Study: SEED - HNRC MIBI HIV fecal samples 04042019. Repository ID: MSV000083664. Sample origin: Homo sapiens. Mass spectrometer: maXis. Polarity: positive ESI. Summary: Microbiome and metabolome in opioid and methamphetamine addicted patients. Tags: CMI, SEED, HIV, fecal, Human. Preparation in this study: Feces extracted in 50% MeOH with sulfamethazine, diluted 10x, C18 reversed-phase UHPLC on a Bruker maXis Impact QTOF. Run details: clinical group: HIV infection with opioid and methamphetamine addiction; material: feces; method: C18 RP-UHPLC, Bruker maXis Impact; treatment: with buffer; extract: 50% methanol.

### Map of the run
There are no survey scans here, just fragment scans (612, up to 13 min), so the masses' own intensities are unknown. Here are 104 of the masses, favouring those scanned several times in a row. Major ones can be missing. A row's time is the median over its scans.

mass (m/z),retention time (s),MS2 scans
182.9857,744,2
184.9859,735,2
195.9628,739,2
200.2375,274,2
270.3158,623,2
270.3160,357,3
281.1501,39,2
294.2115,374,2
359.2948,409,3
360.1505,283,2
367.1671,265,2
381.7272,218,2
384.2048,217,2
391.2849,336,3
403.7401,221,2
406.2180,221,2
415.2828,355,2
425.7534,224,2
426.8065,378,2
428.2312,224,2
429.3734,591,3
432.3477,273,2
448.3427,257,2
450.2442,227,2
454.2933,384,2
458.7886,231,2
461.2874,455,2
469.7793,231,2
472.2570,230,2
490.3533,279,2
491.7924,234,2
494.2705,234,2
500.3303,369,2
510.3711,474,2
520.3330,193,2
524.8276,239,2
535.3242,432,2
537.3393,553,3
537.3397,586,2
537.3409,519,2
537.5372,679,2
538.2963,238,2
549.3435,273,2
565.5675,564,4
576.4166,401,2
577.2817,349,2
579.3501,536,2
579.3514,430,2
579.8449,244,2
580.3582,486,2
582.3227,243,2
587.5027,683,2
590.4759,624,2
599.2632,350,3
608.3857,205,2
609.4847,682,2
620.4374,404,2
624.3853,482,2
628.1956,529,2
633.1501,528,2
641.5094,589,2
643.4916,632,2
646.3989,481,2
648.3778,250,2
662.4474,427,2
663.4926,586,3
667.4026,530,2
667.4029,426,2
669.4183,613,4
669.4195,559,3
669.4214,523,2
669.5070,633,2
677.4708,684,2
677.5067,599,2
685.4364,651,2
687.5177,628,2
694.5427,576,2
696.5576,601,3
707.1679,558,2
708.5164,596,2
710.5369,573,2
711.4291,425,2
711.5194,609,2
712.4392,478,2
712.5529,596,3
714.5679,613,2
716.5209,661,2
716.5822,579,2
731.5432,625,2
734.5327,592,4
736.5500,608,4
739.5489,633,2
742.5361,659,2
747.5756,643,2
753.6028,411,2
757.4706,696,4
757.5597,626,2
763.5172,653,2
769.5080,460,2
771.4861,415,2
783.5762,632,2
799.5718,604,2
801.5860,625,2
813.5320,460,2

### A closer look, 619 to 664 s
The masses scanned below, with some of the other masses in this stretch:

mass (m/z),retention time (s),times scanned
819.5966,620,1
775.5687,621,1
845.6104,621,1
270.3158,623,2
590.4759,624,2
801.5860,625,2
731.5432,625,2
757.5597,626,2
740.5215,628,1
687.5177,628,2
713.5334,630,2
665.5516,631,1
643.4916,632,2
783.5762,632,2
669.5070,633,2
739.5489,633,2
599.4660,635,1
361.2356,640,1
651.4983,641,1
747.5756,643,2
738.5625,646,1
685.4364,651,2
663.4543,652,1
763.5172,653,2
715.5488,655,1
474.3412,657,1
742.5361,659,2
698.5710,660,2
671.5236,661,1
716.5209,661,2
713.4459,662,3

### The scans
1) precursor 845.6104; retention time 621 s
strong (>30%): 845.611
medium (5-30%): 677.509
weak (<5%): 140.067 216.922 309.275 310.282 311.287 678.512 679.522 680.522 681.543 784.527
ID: Tentative composition C48H86NaO10+. Another ion of the same compound would help confirm this.

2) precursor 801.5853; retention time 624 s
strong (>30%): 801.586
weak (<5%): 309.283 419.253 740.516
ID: Tentative composition C46H82NaO9+. Another ion of the same compound would help confirm this.

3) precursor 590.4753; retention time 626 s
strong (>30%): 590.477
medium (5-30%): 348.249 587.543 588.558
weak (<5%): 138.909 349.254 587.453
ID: Tentative composition C34H65NNaO5+.

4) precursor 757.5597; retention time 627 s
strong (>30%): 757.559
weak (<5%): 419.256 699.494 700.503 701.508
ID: Tentative composition C44H78NaO8+. Another ion of the same compound would help confirm this.

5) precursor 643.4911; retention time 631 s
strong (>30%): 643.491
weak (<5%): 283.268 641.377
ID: Tentative composition C38H68NaO6+. A better scan would help confirm this.

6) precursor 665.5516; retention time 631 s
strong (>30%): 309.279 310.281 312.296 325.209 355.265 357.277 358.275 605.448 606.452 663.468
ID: Tentative composition C44H73O4+. Some main peaks are unassigned, so the spectrum may be mixed.

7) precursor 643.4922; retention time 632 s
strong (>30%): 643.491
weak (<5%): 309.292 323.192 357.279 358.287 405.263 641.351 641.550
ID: Tentative composition C38H68NaO6+. Confidence 0.72.
Assigned peaks:
357.279 C24H37O2+
358.287 C24H38O2+•
405.263 C22H38NaO5+
643.491 C38H68NaO6+ (precursor)

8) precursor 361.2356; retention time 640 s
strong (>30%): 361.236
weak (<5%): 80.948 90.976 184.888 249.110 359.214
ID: Tentative composition C20H34NaO4+.

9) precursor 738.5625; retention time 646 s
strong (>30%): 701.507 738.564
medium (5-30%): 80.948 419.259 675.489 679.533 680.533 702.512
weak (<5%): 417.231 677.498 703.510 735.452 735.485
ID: Tentative composition C44H77NNaO6+. Another ion of the same compound would help confirm this.

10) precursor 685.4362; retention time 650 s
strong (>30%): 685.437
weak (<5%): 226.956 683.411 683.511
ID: Ion formula C42H63NaO4P+; adduct and structure open. Another ion of the same compound would help confirm this.

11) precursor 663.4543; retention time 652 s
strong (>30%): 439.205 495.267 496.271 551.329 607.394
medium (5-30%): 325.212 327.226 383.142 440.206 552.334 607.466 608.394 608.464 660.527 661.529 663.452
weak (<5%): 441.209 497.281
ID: C42H63O4P, seen as [M+H]+. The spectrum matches Tris(2,4-di-tert-butylphenyl)phosphate, CC(C)(C)c1ccc(OP(=O)(Oc2ccc(C(C)(C)C)cc2C(C)(C)C)Oc2ccc(C(C)(C)C)cc2C(C)(C)C)c(C(C)(C)C)c1 (MSI level 2). (Organic phosphoric acids and derivatives).
Assigned peaks:
439.205 C26H32O4P+
495.267 C30H40O4P+
551.329 C34H48O4P+
663.452 C42H64O4P+ (precursor)

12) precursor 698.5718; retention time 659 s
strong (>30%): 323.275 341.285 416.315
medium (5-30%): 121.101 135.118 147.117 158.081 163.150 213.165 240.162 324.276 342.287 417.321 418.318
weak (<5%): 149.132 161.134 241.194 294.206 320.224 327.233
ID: Ion formula C44H76NO5+; adduct and structure open.

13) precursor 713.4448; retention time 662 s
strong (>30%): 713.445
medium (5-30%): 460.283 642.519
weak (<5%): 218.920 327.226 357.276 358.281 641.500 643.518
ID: Tentative composition C37H62N4NaO8+. A better scan would help confirm this. Confidence 0.84.
Structure candidates for C37H62N4O8 [M+Na]+, most likely first:
37% Veraguamide G, C=CCCCC1OC(=O)C(C(C)C)N(C)C(=O)C2CCCN2C(=O)C(C(C)CC)OC(=O)C(C(C)C)N(C)C(=O)C(C(C)C)N=C(O)C1C
63% not listed
Assigned peaks:
327.226 C15H32N2NaO4+
357.276 C19H37N2O4+
460.283 C28H39NNaO3+
713.445 C37H62N4NaO8+ (precursor)

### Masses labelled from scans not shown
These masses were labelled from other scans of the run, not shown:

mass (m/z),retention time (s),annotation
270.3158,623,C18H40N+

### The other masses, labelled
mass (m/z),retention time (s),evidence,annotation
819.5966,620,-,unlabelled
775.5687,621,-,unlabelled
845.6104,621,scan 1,tentatively C48H86NaO10+
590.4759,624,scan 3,tentatively C34H65NNaO5+
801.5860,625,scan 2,tentatively C46H82NaO9+
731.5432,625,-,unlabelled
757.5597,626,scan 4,tentatively C44H78NaO8+
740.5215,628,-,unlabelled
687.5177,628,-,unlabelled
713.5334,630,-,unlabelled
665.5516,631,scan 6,tentatively C44H73O4+ (the spectrum may be mixed)
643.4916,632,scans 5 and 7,tentatively C38H68NaO6+
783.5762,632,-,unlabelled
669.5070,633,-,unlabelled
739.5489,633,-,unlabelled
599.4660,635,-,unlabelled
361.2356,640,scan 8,tentatively C20H34NaO4+
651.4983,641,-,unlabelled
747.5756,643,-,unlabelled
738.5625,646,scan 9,tentatively C44H77NNaO6+
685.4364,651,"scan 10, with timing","probably [M+Na]+ of the molecule that gives 663.4543 (putatively Tris(2,4-di-tert-butylphenyl)phosphate), usually a lab contaminant"
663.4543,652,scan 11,"putatively Tris(2,4-di-tert-butylphenyl)phosphate, C42H63O4P [M+H]+, usually a lab contaminant"
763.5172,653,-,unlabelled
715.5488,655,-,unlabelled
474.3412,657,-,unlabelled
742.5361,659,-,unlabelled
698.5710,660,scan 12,probably C44H76NO5+
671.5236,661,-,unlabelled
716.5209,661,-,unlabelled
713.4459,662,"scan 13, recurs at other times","tentatively C37H62N4NaO8+ (perhaps background, or a peak's tail)"

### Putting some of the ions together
- At 652 s, 2 masses probably come from one molecule, putatively Tris(2,4-di-tert-butylphenyl)phosphate (C42H63O4P), usually a lab contaminant: 663.4543 [M+H]+ and 685.4364 [M+Na]+.